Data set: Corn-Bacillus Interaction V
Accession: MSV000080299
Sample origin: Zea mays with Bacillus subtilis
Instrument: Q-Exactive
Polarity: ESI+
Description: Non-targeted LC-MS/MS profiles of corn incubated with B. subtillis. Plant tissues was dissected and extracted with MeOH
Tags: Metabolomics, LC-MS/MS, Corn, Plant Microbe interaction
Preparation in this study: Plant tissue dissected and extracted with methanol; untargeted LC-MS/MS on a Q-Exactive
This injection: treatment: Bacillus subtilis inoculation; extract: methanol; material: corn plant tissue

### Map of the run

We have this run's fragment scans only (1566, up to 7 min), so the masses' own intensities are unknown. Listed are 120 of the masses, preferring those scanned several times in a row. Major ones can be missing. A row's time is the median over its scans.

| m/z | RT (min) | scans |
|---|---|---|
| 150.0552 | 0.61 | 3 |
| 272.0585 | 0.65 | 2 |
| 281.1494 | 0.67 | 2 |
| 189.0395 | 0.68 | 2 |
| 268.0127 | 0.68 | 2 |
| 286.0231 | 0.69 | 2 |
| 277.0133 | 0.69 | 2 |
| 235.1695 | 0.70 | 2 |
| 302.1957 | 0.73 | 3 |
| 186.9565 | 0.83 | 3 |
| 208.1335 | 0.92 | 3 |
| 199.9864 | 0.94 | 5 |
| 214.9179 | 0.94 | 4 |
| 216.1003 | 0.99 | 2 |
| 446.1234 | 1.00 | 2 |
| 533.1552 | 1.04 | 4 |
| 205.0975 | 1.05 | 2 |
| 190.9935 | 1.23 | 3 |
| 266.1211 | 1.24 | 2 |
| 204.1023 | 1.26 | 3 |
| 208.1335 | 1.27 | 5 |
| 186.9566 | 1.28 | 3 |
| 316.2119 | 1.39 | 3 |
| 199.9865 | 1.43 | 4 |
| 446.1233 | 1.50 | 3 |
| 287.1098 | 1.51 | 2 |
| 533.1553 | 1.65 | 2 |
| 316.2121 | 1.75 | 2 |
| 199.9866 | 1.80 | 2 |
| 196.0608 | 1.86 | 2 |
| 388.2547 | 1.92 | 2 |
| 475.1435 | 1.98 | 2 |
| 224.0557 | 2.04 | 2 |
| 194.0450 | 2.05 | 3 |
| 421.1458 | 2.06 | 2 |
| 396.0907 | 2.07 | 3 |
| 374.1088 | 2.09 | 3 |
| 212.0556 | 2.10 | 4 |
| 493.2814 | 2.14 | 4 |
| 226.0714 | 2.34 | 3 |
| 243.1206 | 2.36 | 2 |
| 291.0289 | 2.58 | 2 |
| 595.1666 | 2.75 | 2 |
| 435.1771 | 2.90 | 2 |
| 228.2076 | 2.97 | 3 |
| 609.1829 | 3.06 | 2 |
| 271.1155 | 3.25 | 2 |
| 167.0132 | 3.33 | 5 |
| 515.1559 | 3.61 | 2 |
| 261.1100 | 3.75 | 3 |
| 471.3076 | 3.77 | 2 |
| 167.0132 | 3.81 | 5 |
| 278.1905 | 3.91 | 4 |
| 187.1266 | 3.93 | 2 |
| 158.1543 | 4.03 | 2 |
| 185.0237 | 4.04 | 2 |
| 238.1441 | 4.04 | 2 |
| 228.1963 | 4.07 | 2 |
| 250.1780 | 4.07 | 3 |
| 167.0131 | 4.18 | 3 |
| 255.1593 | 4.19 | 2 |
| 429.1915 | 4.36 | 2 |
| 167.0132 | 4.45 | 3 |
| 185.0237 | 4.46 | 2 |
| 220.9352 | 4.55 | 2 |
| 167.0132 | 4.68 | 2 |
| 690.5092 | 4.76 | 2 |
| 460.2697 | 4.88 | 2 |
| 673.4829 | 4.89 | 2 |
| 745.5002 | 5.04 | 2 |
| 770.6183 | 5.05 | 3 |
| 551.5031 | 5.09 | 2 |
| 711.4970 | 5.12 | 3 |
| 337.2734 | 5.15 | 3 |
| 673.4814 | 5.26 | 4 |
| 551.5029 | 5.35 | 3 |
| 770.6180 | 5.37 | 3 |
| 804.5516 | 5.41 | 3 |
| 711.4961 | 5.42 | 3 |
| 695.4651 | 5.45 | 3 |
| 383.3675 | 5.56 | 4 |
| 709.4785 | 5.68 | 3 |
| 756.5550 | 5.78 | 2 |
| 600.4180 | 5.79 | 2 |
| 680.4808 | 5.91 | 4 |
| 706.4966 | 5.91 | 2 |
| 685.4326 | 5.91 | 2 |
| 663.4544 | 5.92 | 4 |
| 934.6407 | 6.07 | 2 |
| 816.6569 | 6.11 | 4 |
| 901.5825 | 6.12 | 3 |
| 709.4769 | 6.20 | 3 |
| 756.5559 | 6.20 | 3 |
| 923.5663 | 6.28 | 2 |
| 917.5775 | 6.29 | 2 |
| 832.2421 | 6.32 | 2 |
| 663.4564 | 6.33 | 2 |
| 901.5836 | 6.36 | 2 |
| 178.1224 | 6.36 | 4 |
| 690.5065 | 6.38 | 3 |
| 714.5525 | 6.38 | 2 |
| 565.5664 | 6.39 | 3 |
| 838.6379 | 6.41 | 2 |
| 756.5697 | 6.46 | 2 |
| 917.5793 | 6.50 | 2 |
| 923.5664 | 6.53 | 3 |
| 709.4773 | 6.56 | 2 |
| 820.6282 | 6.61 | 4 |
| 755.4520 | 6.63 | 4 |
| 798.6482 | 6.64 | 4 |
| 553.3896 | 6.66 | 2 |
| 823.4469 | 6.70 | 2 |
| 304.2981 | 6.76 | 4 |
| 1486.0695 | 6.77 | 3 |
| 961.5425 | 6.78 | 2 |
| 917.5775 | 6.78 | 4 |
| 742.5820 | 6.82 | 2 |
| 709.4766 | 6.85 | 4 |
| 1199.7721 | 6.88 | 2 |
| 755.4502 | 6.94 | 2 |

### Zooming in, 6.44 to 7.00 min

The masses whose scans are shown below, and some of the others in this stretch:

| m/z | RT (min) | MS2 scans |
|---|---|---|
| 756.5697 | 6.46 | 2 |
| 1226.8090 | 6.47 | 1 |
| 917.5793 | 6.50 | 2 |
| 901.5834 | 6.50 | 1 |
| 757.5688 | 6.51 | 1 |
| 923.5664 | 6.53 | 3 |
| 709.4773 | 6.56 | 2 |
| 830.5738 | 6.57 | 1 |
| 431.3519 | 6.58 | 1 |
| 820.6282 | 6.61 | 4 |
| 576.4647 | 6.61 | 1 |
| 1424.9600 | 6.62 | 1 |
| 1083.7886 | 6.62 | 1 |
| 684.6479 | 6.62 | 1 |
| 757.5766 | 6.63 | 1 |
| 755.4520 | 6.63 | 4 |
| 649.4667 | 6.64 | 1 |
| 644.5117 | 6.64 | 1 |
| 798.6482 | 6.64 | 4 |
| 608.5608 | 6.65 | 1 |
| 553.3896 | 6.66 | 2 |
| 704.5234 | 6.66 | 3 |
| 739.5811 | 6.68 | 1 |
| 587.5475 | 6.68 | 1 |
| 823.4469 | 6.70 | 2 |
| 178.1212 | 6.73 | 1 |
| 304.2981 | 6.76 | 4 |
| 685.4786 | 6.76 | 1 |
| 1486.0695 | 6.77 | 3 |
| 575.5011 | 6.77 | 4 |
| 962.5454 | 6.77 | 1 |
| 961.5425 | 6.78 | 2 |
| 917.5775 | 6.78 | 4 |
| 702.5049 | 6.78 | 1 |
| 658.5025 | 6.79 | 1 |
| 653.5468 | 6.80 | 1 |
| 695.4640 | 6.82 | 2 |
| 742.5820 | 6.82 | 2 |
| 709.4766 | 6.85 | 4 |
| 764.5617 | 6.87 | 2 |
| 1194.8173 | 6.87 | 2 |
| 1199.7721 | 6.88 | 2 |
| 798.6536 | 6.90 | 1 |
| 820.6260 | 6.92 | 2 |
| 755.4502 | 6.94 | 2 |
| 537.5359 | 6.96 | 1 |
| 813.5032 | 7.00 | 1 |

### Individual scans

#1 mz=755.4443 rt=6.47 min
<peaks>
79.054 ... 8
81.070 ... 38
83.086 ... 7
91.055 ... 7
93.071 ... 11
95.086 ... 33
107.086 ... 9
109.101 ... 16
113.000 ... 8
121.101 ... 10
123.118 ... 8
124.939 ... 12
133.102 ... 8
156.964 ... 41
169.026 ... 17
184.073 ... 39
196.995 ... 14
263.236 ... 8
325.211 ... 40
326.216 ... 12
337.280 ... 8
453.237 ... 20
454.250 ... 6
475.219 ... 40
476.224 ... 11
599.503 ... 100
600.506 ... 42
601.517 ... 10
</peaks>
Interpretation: Small ions: 121.101 C9H13+, 109.101 C8H13+, 107.086 C8H11+, 95.086 C7H11+, 81.070 C6H9+. No formula scored well. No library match.

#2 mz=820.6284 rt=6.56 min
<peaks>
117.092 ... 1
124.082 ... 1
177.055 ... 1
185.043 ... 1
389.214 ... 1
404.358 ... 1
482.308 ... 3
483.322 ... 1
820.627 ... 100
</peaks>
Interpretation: Assigned ions: 482.308 C24H45NNaO7+, 389.214 C17H34NaO8+, 185.043 C6H10NaO5+, 117.092 C6H13O2+. Tentatively the lipid HexCer 40:2;O3 (C46H87NO9, [M+Na]+).

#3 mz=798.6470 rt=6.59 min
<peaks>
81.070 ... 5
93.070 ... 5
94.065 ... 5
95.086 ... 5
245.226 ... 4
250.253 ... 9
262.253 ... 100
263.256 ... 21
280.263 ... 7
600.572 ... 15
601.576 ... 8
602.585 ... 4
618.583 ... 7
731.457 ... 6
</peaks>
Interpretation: Comes out with scan 2, and together they fit one molecule, C46H87NO9, as [M+Na]+ there and [M+H]+ here. Fragment formulas: 601.576 C37H77O5+, 600.572 C40H74NO2+, 262.253 C18H32N+, 250.253 C17H32N+. Tentatively the lipid HexCer 40:2;O3 (C46H87NO9, [M+H]+).

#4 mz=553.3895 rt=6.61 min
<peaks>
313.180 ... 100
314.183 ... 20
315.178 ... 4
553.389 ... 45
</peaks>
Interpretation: Ion C30H58NaO5S+, likely [M+Na]+ of C30H58O5S; structure open.
Structure candidates for C30H58O5S [M+Na]+, most likely first: 0.37 Didodecyl 3,3'-sulphinylbispropionate, CCCCCCCCCCCCOC(=O)CC[S+]([O-])CCC(=O)OCCCCCCCCCCCC; 0.63 not listed

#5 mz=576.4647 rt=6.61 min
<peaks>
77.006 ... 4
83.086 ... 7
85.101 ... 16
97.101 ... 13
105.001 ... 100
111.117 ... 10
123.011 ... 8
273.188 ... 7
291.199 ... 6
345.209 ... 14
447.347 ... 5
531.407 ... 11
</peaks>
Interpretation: Precursor loses C2H7N to 531.407. Fragment formulas: 531.407 C30H59O5S+, 123.011 C3H7O3S+, 111.117 C8H15+, 105.001 C3H5O2S+, 97.101 C7H13+, 85.101 C6H13+. Ion C32H66NO5S+, likely [M+NH4]+ of C32H62O5S; structure open. Class: Carboxylic acids and derivatives.
Structure candidates for C32H62O5S [M+NH4]+, most likely first: 0.19 CCCCCCCCCCCCCCOC(=O)CCS(=O)CCC(=O)OCCCCCCCCCCCC (in silico); 0.81 not listed

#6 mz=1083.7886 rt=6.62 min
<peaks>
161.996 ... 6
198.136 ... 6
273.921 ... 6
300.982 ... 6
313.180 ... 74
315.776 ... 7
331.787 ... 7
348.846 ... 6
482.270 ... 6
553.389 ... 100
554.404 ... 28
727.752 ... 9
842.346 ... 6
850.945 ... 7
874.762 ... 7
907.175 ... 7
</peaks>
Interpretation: Appears at about the same time as scan 4, and the two masses fit one molecule, C30H58O5S, as [M+Na]+ there and [2M+Na]+ here. So this ion is probably C60H116NaO10S2+.

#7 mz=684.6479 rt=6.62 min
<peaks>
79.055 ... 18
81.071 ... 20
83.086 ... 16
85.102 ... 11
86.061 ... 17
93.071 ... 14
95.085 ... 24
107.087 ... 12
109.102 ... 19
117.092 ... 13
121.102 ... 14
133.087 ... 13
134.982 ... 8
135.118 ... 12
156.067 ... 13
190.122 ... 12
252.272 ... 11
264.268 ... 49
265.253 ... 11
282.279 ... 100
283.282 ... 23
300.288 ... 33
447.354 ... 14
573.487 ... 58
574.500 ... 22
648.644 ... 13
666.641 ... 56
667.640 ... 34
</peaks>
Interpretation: Ion C42H86NO5+, likely [M+H]+ of C42H85NO5; structure open. This scan alone may not settle the call.

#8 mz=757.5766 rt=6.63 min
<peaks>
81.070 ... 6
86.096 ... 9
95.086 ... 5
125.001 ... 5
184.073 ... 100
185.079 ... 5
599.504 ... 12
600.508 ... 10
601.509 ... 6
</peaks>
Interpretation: Small ions: 95.086 C7H11+, 86.096 C5H12N+, 81.070 C6H9+. No formula scored well. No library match.

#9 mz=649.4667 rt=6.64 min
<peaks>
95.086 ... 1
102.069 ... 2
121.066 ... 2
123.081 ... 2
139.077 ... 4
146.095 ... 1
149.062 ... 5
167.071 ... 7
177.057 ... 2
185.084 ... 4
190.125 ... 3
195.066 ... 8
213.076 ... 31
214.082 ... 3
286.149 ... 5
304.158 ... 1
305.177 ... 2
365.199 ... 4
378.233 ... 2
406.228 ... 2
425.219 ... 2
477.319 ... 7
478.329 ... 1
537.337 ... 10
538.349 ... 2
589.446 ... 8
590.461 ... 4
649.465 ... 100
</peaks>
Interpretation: Precursor loses C2H4O2 to 589.446. Ion C36H66NaO8+, likely [M+Na]+ of C36H66O8; structure open. Class: Carboxylic acids and derivatives. This scan alone may not settle the call.

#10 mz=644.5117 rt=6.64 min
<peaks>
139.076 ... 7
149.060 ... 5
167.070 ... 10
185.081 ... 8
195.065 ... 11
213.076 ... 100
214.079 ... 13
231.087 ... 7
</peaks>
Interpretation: Appears at about the same time as scan 9, and together they fit one molecule, C36H66O8, as [M+Na]+ there and [M+NH4]+ here. So this ion is probably C36H70NO8+.

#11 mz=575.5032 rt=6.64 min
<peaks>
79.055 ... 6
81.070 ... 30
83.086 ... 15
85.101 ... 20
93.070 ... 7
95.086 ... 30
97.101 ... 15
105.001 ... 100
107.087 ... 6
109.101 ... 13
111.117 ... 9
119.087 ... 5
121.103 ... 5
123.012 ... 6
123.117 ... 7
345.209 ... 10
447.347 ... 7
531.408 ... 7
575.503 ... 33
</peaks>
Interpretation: Tentative composition C37H67O4+. This spectrum alone may not be enough to confirm it.

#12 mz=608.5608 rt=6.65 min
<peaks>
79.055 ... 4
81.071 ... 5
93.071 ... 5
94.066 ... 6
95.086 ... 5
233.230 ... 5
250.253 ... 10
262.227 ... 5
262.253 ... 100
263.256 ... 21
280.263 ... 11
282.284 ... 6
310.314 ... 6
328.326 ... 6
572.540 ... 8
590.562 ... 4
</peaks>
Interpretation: Assigned product ions: 280.263 C18H34NO+, 262.253 C18H32N+, 250.253 C17H32N+. Tentatively the lipid Cer 38:2;O3 (C38H73NO4, [M+H]+).

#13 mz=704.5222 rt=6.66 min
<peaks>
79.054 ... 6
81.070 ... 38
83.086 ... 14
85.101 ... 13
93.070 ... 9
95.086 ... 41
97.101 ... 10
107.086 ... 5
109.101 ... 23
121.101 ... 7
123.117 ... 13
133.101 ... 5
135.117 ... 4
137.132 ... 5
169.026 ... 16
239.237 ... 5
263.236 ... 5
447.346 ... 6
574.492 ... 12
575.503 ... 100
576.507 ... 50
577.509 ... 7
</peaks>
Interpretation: Assigned product ions: 575.503 C37H67O4+, 95.086 C7H11+. Ion C38H75NO8P+, likely [M+NH4]+ of C38H71O8P; structure open. Class: Glycerophospholipids.

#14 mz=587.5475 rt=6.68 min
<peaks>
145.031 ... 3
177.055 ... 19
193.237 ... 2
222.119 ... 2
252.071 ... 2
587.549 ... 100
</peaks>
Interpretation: Tentative composition C36H72N2NaO2+. Another ion of the same compound would help confirm this.

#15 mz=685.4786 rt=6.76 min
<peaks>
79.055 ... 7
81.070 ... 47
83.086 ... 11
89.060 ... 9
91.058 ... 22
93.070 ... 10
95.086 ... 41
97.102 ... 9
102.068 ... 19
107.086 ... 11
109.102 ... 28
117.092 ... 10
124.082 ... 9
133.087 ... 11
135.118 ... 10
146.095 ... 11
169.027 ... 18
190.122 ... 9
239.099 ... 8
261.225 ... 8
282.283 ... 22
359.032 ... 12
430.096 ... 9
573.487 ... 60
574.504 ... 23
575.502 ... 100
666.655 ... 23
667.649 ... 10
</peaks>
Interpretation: Ion C36H71NaO8P+, likely [M+Na]+ of C36H71O8P; structure open. This scan alone may not settle the call.
Structure candidates for C36H71O8P [M+Na]+, most likely first: 0.26 CCCCCCCCCCCCCCCC(=O)OCC(COP(=O)(O)OC)OC(=O)CCCCCCCCCCCCCCC; 0.03 CCCCCCCCCCCCCCCCC(=O)OC(COC(=O)CCCCCCCCCCCCCC)COP(=O)(O)OC; 0.03 CCCCCCCCCCCCCCCCCCCC(=O)OC(COC(=O)CCCCCCCCCCC)COP(=O)(O)OC; 0.03 CCCCCCCCCCCCCCCCCC(=O)OC(COC(=O)CCCCCCCCCCCCC)COP(=O)(O)OC; 0.65 not listed

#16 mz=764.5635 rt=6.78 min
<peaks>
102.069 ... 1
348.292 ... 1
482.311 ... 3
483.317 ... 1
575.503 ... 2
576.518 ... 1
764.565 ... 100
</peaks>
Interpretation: Tentatively the lipid HexCer 36:2;O3 (C42H79NO9, [M+Na]+).

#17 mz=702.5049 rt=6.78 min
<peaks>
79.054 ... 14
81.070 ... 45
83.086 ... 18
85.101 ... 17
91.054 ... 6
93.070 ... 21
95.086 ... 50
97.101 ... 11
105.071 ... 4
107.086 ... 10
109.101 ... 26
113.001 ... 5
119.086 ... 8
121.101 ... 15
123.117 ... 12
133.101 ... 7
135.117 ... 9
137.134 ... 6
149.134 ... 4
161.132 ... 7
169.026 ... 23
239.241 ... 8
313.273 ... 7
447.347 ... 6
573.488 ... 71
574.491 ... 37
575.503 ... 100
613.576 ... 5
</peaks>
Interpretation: Peaks explained: 575.503 C37H67O4+, 573.488 C37H65O4+, 95.086 C7H11+, 81.070 C6H9+. Tentative composition C38H73NO8P+.
Structure candidates for C38H69O8P [M+NH4]+, most likely first: 0.13 CCC=CCC=CCC=CCCCCCCCC(=O)OC(COC(=O)CCCCCCCCCCCCCCC)COP(=O)(O)OC; 0.87 not listed

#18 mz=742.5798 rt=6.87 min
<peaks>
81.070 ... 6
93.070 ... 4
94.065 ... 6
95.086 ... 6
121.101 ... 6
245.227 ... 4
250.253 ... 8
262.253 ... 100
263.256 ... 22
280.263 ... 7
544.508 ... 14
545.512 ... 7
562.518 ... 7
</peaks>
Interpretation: Appears at about the same time as scan 16, and together they fit one molecule, C42H79NO9, as [M+Na]+ there and [M+H]+ here. Assigned product ions: 562.518 C36H68NO3+, 544.508 C36H66NO2+, 262.253 C18H32N+, 250.253 C17H32N+. [M+H]+ of HexCer 36:2;O3, C42H79NO9.

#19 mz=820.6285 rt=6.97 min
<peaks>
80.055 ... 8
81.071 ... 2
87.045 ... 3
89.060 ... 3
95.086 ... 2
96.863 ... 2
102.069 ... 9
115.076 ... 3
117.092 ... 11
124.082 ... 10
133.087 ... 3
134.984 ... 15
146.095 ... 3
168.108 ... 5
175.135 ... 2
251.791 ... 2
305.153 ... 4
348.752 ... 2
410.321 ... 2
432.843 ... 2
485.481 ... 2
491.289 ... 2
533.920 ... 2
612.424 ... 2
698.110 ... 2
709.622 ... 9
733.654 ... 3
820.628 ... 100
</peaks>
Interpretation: Tentative composition C46H87NNaO9+. Another ion of the same compound would help confirm this.

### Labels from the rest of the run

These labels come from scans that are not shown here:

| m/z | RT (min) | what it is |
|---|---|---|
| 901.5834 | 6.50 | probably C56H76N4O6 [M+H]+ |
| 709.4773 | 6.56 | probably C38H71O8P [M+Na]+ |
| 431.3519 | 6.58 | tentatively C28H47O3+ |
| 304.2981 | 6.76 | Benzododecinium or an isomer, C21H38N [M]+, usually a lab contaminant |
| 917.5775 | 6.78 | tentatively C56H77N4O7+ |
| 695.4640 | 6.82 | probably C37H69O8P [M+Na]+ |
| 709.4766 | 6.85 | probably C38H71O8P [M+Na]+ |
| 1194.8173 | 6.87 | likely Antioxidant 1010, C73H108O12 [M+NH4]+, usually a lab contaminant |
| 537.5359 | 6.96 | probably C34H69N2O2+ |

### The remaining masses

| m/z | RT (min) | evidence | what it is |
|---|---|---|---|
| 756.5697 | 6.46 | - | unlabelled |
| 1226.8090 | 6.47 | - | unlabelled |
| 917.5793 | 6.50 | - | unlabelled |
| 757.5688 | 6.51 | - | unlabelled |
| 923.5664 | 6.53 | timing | probably [M+Na]+ of the molecule that gives 901.5834 (C56H76N4O6) |
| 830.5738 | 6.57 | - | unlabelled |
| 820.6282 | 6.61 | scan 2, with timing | probably [M+Na]+ of the molecule that gives 798.6482 (tentatively HexCer 40:2;O3) |
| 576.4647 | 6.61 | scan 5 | probably C32H62O5S [M+NH4]+ |
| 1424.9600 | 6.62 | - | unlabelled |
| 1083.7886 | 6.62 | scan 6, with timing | probably [2M+Na]+ of the molecule that gives 553.3896 (C30H58O5S) |
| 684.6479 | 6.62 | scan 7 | probably C42H85NO5 [M+H]+ |
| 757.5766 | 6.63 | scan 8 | unlabelled |
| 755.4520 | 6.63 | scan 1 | unlabelled |
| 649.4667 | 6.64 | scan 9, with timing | probably [M+Na]+ of the molecule that gives 644.5117 (C36H66O8) |
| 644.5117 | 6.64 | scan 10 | probably C36H66O8 [M+NH4]+ |
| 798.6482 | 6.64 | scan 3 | tentatively HexCer 40:2;O3, C46H87NO9 [M+H]+ |
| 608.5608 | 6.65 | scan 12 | tentatively Cer 38:2;O3, C38H73NO4 [M+H]+ |
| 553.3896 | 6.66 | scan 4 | probably C30H58O5S [M+Na]+ |
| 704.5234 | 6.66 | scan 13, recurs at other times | probably C38H71O8P [M+NH4]+ (perhaps background, or a peak's tail) |
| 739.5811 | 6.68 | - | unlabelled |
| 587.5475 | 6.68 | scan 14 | tentatively C36H72N2NaO2+ |
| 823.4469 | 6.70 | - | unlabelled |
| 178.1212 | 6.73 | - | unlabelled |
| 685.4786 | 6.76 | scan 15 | probably C36H71O8P [M+Na]+ |
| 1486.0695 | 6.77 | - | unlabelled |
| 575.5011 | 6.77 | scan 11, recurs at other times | tentatively C37H67O4+ (perhaps background, or a peak's tail) |
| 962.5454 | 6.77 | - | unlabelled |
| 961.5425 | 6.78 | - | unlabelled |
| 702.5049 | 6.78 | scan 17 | tentatively C38H73NO8P+ |
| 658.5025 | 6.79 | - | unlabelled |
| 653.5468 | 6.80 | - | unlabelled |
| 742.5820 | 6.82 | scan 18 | HexCer 36:2;O3, C42H79NO9 [M+H]+ |
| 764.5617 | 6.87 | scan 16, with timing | probably [M+Na]+ of the molecule that gives 742.5820 (HexCer 36:2;O3) |
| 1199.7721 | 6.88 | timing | probably [M+Na]+ of the molecule that gives 1194.8173 (likely Antioxidant 1010), usually a lab contaminant |
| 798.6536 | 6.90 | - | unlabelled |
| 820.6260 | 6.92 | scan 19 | tentatively C46H87NNaO9+ |
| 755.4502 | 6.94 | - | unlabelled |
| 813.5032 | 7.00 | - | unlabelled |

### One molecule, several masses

- At 6.50 min, 2 masses probably come from one molecule, C56H76N4O6: 901.5834 [M+H]+ and 923.5664 [M+Na]+.
- At 6.64 min, 2 masses probably come from one molecule, C36H66O8: 644.5117 [M+NH4]+ and 649.4667 [M+Na]+.
- At 6.64 min, 2 masses probably come from one molecule, tentatively HexCer 40:2;O3 (C46H87NO9): 798.6482 [M+H]+ and 820.6282 [M+Na]+.
- At 6.66 min, 2 masses probably come from one molecule, C30H58O5S: 553.3896 [M+Na]+ and 1083.7886 [2M+Na]+.
- At 6.82 min, 2 masses probably come from one molecule, HexCer 36:2;O3 (C42H79NO9): 742.5820 [M+H]+ and 764.5617 [M+Na]+.
- At 6.87 min, 2 masses probably come from one molecule, likely Antioxidant 1010 (C73H108O12), usually a lab contaminant: 1194.8173 [M+NH4]+ and 1199.7721 [M+Na]+.